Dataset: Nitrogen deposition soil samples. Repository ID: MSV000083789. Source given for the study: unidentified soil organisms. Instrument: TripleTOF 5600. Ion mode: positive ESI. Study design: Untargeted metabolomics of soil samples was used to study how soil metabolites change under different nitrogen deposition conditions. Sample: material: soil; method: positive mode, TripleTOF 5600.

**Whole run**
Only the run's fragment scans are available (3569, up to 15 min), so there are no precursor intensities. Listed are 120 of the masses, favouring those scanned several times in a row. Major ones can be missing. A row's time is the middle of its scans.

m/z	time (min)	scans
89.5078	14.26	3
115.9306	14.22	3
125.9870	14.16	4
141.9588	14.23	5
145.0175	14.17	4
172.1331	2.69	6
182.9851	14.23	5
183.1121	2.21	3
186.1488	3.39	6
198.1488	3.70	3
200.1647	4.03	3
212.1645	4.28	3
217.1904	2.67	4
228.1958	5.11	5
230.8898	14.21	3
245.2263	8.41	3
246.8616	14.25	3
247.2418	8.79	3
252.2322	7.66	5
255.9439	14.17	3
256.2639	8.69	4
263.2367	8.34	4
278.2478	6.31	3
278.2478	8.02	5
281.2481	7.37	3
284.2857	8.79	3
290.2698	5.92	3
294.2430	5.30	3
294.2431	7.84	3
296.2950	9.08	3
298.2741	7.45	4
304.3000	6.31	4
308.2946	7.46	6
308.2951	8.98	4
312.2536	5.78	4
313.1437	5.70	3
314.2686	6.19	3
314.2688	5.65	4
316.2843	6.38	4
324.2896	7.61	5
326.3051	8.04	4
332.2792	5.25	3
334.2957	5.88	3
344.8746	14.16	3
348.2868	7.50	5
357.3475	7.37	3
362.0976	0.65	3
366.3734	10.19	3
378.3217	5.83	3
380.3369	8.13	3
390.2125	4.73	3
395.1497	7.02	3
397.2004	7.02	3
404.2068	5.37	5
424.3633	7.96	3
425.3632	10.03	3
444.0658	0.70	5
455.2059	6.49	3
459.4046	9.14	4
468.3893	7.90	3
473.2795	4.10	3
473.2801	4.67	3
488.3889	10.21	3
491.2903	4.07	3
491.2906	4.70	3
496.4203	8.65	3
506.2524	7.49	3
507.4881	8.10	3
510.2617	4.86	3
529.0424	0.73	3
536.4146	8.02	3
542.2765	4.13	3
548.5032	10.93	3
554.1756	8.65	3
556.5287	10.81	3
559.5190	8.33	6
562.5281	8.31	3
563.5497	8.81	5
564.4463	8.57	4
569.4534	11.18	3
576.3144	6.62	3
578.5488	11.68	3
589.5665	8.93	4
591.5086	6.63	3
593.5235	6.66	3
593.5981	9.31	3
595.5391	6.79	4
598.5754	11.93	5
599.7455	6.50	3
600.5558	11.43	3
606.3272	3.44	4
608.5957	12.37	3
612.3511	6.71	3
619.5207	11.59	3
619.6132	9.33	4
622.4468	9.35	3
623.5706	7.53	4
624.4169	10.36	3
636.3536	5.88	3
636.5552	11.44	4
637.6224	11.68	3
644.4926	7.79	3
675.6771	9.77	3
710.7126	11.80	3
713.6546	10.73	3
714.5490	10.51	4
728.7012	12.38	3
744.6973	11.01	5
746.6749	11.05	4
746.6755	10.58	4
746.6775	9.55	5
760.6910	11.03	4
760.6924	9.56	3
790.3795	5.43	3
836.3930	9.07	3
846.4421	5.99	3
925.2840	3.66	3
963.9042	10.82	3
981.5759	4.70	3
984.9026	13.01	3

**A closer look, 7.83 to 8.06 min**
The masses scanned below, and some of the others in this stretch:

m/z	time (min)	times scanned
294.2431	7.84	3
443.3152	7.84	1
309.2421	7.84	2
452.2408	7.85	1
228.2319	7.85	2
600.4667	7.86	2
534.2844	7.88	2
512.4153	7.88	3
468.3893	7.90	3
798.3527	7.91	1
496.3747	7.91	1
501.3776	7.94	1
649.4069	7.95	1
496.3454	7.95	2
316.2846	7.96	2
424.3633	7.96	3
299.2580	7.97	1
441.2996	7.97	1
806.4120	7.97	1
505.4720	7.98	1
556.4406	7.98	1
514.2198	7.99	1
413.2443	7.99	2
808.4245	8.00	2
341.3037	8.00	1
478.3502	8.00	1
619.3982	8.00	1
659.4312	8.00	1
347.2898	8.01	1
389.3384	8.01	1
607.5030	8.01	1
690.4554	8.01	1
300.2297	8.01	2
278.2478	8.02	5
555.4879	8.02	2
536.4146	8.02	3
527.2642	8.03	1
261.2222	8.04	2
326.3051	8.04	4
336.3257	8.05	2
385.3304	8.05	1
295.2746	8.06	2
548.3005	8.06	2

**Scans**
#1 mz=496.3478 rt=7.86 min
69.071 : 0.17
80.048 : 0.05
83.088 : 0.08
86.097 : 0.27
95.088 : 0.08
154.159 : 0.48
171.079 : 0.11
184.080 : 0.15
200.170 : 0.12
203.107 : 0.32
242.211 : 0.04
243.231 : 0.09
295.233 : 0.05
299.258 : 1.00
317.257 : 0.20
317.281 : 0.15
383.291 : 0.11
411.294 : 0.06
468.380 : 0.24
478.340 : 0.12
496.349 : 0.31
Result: The ion is C24H50NO9+. Likely class: Glycerolipids. This scan alone may not settle the call.
Assigned peaks:
  m/z 496.349 C24H50NO9+ precursor
  m/z 478.340 C24H48NO8+
  m/z 411.294 C20H43O8+
  m/z 317.281 C22H37O+
  m/z 299.258 C18H35O3+
  m/z 243.231 C15H31O2+
  m/z 242.211 C14H28NO2+
  m/z 203.107 C13H15O2+
  m/z 184.080 C5H14NO6+
  m/z 171.079 C12H11O+
  m/z 154.159 C10H20N+
  m/z 69.071 C5H9+

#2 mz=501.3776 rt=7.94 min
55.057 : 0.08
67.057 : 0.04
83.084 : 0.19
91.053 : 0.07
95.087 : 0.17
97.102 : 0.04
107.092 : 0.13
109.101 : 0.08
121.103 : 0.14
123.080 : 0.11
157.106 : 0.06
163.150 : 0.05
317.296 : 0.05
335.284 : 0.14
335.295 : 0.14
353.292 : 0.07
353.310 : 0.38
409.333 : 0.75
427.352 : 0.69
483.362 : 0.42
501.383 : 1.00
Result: Ion formula probably C28H53O7+. This ion alone may not settle the call.

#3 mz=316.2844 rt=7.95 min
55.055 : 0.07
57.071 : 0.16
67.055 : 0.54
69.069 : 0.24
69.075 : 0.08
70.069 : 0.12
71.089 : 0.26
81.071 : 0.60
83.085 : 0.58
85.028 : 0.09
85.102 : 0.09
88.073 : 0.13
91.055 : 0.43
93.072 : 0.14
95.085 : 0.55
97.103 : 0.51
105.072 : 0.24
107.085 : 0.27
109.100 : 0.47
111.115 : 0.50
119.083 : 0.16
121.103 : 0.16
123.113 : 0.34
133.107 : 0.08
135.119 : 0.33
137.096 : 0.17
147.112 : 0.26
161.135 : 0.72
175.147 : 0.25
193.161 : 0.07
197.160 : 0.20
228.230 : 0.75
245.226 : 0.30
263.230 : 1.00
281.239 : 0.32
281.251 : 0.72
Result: The ion is C18H38NO3+.

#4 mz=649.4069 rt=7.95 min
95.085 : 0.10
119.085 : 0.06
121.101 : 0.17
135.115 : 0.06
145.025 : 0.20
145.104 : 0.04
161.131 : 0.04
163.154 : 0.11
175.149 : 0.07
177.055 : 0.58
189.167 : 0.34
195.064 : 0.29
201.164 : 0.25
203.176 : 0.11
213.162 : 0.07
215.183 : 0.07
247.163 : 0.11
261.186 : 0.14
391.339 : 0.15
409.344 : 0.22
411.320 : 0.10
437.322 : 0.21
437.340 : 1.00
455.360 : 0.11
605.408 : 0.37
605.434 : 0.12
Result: Ion C40H57O7+, likely [M+H]+ of C40H56O7; structure open. Likely class: Prenol lipids.
Assigned peaks:
  m/z 437.340 C30H45O2+
  m/z 409.344 C29H45O+
  m/z 261.186 C17H25O2+
  m/z 213.162 C16H21+
  m/z 201.164 C15H21+
  m/z 195.064 C10H11O4+
  m/z 177.055 C10H9O3+
  m/z 175.149 C13H19+
  m/z 161.131 C12H17+
  m/z 135.115 C10H15+
  m/z 121.101 C9H13+
  m/z 119.085 C9H11+
  m/z 95.085 C7H11+

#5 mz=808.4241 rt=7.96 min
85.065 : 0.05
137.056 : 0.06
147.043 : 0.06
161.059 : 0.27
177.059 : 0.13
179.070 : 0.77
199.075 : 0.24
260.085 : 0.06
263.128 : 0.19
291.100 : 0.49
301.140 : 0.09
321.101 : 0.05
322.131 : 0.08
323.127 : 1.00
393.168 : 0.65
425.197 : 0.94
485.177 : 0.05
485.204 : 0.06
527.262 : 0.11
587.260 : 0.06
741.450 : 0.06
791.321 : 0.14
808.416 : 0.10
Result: Ion C45H62NO12+, likely [M+NH4]+ of C45H58O12; structure open.
Chance of each structure for C45H58O12 [M+NH4]+:
  COc1cc(C(Oc2ccc(C=CCOC(=O)CC(C)C)cc2OC)C(COC(=O)CC(C)C)Oc2ccc(C=CCOC(=O)CC(C)C)cc2OC)ccc1O (in silico), p=19%
  other, p=81%
Assigned peaks:
  m/z 808.416 C45H62NO12+ precursor
  m/z 587.260 C35H39O8+
  m/z 527.262 C30H39O8+
  m/z 485.204 C23H33O11+
  m/z 485.177 C26H29O9+
  m/z 393.168 C24H25O5+
  m/z 323.127 C20H19O4+
  m/z 322.131 C16H20NO6+
  m/z 321.101 C9H21O12+
  m/z 291.100 C19H15O3+
  m/z 263.128 C15H19O4+
  m/z 199.075 C13H11O2+
  m/z 179.070 C10H11O3+
  m/z 161.059 C10H9O2+
  m/z 147.043 C9H7O2+
  m/z 85.065 C5H9O+

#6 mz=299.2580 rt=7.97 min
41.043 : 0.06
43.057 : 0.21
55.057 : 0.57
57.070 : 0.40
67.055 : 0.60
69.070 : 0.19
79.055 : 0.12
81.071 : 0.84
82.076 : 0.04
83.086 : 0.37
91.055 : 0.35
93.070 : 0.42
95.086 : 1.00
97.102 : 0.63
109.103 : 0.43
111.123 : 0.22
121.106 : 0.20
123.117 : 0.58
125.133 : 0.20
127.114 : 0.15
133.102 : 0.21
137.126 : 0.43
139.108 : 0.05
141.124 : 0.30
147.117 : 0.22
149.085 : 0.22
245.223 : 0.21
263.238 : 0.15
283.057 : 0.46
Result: The ion is C18H35O3+.
Assigned peaks:
  m/z 263.238 C18H31O+
  m/z 147.117 C11H15+
  m/z 133.102 C10H13+
  m/z 125.133 C9H17+
  m/z 123.117 C9H15+
  m/z 97.102 C7H13+
  m/z 95.086 C7H11+
  m/z 93.070 C7H9+
  m/z 91.055 C7H7+
  m/z 83.086 C6H11+
  m/z 81.071 C6H9+
  m/z 79.055 C6H7+
  m/z 69.070 C5H9+
  m/z 67.055 C5H7+
  m/z 57.070 C4H9+

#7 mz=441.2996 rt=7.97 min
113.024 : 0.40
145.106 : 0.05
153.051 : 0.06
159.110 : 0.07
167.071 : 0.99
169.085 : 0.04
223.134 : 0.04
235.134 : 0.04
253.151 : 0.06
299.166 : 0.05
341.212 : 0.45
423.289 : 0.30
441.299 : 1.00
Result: Tentatively C=C1CCC2C3(C)CC(C=C(C)C)OC3CCC2(C)C1Cc1c(OC)oc(C)c(C)c1=O or a related isomer (C28H40O4, [M+H]+).
Chance of each structure:
  C=C1CCC2C3(C)CC(C=C(C)C)OC3CCC2(C)C1Cc1c(OC)oc(C)c(C)c1=O as [M+H]+, p=34%
  C=C1CCC2C(C)(CC(O)C=C(C)C)C(O)CCC2(C)C1Cc1c(OC)oc(C)c(C)c1=O as [M+H-H2O]+, p=12%
  C=C1CCC2C3(C)CC(C=C(C)C)OC3CCC2(C)C1Cc1c(OC)c(C)c(C)oc1=O as [M+H]+, p=6%
  C=C(C)CC1CC2C(CCC3(C)C(Cc4c(OC)oc(C)c(C)c4=O)C(=C)CCC23C)O1 as [M+H]+, p=4%
  other, p=44%
Assigned peaks:
  m/z 441.299 C28H41O4+ precursor
  m/z 423.289 C28H39O3+
  m/z 341.212 C22H29O3+
  m/z 299.166 C19H23O3+
  m/z 235.134 C14H19O3+
  m/z 223.134 C13H19O3+
  m/z 169.085 C9H13O3+
  m/z 167.071 C9H11O3+
  m/z 113.024 C5H5O3+

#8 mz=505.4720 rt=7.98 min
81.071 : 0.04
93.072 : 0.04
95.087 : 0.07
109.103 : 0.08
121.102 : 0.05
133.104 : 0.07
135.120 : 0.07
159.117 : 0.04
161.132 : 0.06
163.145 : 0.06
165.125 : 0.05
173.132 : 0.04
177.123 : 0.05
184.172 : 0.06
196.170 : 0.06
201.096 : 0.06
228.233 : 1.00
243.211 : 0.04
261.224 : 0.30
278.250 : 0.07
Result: Ion formula probably C32H61N2O2+.
Chance of each structure for C32H57NO2 [M+NH4]+:
  CCC=CCC=CCC=CCCCCCCCC(=O)NC(=O)CCCCCCCCCCCCC (in silico), p=20%
  other, p=80%
Assigned peaks:
  m/z 278.250 C18H32NO+
  m/z 243.211 C18H27+
  m/z 228.233 C14H30NO+
  m/z 196.170 C12H22NO+
  m/z 173.132 C13H17+
  m/z 163.145 C7H19N2O2+
  m/z 161.132 C12H17+
  m/z 159.117 C12H15+
  m/z 121.102 C9H13+
  m/z 109.103 C8H13+
  m/z 95.087 C7H11+
  m/z 81.071 C6H9+

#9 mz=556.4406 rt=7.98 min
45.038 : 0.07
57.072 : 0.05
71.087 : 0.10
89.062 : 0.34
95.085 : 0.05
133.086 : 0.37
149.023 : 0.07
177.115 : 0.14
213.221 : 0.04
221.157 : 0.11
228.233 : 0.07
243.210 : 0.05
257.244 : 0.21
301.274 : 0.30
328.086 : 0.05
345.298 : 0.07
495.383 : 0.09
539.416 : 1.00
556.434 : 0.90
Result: Neutral losses: NH3 to 539.416. Fragments with one fitting formula: 71.087 C5H11+.

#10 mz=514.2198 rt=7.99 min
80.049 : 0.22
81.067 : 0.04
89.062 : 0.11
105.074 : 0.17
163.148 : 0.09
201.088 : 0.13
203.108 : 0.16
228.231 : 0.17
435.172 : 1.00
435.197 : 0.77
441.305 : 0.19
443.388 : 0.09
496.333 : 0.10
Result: Ion formula probably C29H33NNaO6+. This ion alone may not settle the call.

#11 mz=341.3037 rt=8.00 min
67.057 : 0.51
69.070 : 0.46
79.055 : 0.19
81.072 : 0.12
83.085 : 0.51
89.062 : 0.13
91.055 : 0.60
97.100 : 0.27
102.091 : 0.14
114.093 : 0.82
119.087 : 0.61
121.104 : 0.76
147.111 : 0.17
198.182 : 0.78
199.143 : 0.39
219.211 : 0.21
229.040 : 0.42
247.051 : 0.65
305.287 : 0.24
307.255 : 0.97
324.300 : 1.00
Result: Fragments with one fitting formula: 114.093 C6H12NO+, 97.100 C7H13+, 83.085 C6H11+, 79.055 C6H7+, 69.070 C5H9+.

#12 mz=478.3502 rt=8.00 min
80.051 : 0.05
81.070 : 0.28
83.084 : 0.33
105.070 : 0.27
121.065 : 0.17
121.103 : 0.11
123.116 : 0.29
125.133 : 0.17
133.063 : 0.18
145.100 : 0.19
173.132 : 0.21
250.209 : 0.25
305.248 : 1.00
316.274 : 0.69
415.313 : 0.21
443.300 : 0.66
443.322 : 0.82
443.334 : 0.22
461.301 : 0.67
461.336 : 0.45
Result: Ion formula probably C28H48NO5+. This scan alone may not settle the call.
Assigned peaks:
  m/z 305.248 C20H33O2+
  m/z 173.132 C13H17+
  m/z 145.100 C11H13+
  m/z 125.133 C9H17+
  m/z 123.116 C9H15+
  m/z 121.103 C9H13+
  m/z 121.065 C8H9O+
  m/z 105.070 C8H9+
  m/z 83.084 C6H11+
  m/z 81.070 C6H9+
  m/z 80.051 C5H6N+

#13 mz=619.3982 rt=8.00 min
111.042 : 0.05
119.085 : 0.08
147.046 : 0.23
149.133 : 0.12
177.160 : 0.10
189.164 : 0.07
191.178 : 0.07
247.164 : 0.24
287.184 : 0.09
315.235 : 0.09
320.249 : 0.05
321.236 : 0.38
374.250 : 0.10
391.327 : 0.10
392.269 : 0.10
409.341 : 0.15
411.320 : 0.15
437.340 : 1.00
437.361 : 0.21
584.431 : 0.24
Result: Ion formula probably C39H55O6+.

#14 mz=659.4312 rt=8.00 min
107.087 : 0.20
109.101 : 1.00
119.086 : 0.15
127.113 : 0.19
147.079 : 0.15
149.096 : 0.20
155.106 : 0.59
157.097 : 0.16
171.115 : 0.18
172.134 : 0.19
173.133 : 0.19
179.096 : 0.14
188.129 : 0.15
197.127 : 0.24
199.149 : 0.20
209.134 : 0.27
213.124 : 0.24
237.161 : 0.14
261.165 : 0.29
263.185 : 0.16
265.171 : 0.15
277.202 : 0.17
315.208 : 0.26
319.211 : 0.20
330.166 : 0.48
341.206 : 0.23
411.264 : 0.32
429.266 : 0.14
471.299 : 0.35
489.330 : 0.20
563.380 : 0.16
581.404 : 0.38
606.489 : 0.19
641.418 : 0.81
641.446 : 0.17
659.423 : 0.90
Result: [M+H]+ of C42H58O6; best candidate, uncertain: Fucoxanthin, CC(=O)OC1CC(C)(C)C(=C=CC(C)=CC=CC(C)=CC=CC=C(C)C=CC=C(C)C(=O)CC23OC2(C)CC(O)CC3(C)C)C(C)(O)C1. Likely class: Prenol lipids.
Chance of each structure for C42H58O6 [M+H]+:
  Fucoxanthin, CC(=O)OC1CC(C)(C)C(=C=CC(C)=CC=CC(C)=CC=CC=C(C)C=CC=C(C)C(=O)CC23OC2(C)CC(O)CC3(C)C)C(C)(O)C1, p=61%
  CC(=O)OC1CC(O)C(=C=C(C)C(C)=CC=CC(C)=CC=CC=C(C)C=CC=C(C)C(=O)CC23OC2(C)CC(O)CC3(C)C)C(C)(C)C1, p=10%
  COC(=O)C1CC(C)(C)C(=C=CC(C)=CC=CC(C)=CC=CC=C(C)C=CC=C(C)C(=O)CC23OC2(C)CC(O)CC3(C)C)C(C)(O)C1, p=4%
  other, p=25%
Assigned peaks:
  m/z 659.423 C42H59O6+ precursor
  m/z 641.418 C42H57O5+
  m/z 581.404 C40H53O3+
  m/z 429.266 C26H37O5+
  m/z 411.264 C30H35O+
  m/z 319.211 C16H31O6+
  m/z 315.208 C24H27+
  m/z 277.202 C14H29O5+
  m/z 263.185 C13H27O5+
  m/z 261.165 C20H21+
  m/z 237.161 C18H21+
  m/z 209.134 C16H17+
  m/z 199.149 C15H19+
  m/z 173.133 C13H17+
  m/z 155.106 C9H15O2+
  m/z 149.096 C10H13O+
  m/z 147.079 C10H11O+
  m/z 127.113 C8H15O+
  m/z 119.086 C9H11+
  m/z 109.101 C8H13+
  m/z 107.087 C8H11+

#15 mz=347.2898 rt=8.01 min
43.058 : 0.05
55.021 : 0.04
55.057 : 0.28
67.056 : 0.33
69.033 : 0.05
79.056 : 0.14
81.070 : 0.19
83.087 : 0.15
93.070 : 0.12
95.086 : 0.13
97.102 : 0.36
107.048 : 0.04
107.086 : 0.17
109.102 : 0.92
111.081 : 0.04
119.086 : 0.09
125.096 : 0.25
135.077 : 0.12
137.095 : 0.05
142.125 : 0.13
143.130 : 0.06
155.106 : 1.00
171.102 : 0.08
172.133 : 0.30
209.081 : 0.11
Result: Ion formula probably C18H39N2O4+.
Assigned peaks:
  m/z 172.133 C9H18NO2+
  m/z 171.102 C9H15O3+
  m/z 155.106 C9H15O2+
  m/z 137.095 C9H13O+
  m/z 135.077 C4H11N2O3+
  m/z 125.096 C8H13O+
  m/z 119.086 C9H11+
  m/z 111.081 C7H11O+
  m/z 109.102 C8H13+
  m/z 107.086 C8H11+
  m/z 107.048 C7H7O+
  m/z 97.102 C7H13+
  m/z 95.086 C7H11+
  m/z 93.070 C7H9+
  m/z 81.070 C6H9+
  m/z 69.033 C4H5O+

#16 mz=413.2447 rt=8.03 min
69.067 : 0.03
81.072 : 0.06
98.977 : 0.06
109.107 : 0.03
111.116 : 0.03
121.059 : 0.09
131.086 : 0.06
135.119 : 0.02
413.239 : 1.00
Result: Fragments with one fitting formula: 131.086 C10H11+, 111.116 C8H15+.

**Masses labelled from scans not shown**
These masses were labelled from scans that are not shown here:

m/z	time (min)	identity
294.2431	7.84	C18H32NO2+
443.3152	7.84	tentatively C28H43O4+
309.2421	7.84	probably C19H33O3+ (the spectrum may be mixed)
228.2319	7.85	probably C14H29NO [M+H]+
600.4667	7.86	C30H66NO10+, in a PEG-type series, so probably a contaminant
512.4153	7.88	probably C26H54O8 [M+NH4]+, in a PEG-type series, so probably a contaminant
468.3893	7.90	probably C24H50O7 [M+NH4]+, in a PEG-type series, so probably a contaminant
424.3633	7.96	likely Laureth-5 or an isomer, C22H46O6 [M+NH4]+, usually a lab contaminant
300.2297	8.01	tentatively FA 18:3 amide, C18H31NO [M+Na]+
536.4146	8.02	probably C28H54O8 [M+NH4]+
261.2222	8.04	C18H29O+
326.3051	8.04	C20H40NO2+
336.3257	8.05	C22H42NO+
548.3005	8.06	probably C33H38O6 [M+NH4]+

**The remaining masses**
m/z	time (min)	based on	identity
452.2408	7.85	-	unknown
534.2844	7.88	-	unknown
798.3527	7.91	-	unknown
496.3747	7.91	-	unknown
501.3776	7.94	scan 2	tentatively C28H53O7+
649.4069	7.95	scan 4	probably C40H56O7 [M+H]+
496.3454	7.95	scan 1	probably C24H50NO9+
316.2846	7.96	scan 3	probably C18H38NO3+
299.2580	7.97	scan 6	C18H35O3+
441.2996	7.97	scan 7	tentatively C=C1CCC2C3(C)CC(C=C(C)C)OC3CCC2(C)C1Cc1c(OC)oc(C)c(C)c1=O or an isomer, C28H40O4 [M+H]+
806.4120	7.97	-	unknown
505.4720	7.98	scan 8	tentatively C32H61N2O2+
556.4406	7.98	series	likely a PEG-type polymer or detergent, in a series 44.026 Da apart in neutral mass
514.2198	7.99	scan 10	tentatively C29H33NNaO6+
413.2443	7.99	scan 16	unknown
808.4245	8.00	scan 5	probably C45H58O12 [M+NH4]+
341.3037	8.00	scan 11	unknown
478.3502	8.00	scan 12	tentatively C28H48NO5+
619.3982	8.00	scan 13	tentatively C39H55O6+
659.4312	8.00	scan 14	tentatively Fucoxanthin, C42H58O6 [M+H]+
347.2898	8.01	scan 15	tentatively C18H39N2O4+
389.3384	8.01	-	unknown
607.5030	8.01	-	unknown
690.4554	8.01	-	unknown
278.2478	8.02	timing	probably [M+H]+ of the molecule that gives 300.2297 (tentatively FA 18:3 amide)
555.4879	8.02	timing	probably [2M+H]+ of the molecule that gives 300.2297 (tentatively FA 18:3 amide)
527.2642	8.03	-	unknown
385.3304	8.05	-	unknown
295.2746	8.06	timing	probably [M+NH4]+ of the molecule that gives 300.2297 (tentatively FA 18:3 amide)

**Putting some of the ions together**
- At 8.01 min, 4 masses probably come from one molecule, tentatively FA 18:3 amide (C18H31NO): 300.2297 [M+Na]+, 278.2478 [M+H]+, 295.2746 [M+NH4]+ and 555.4879 [2M+H]+.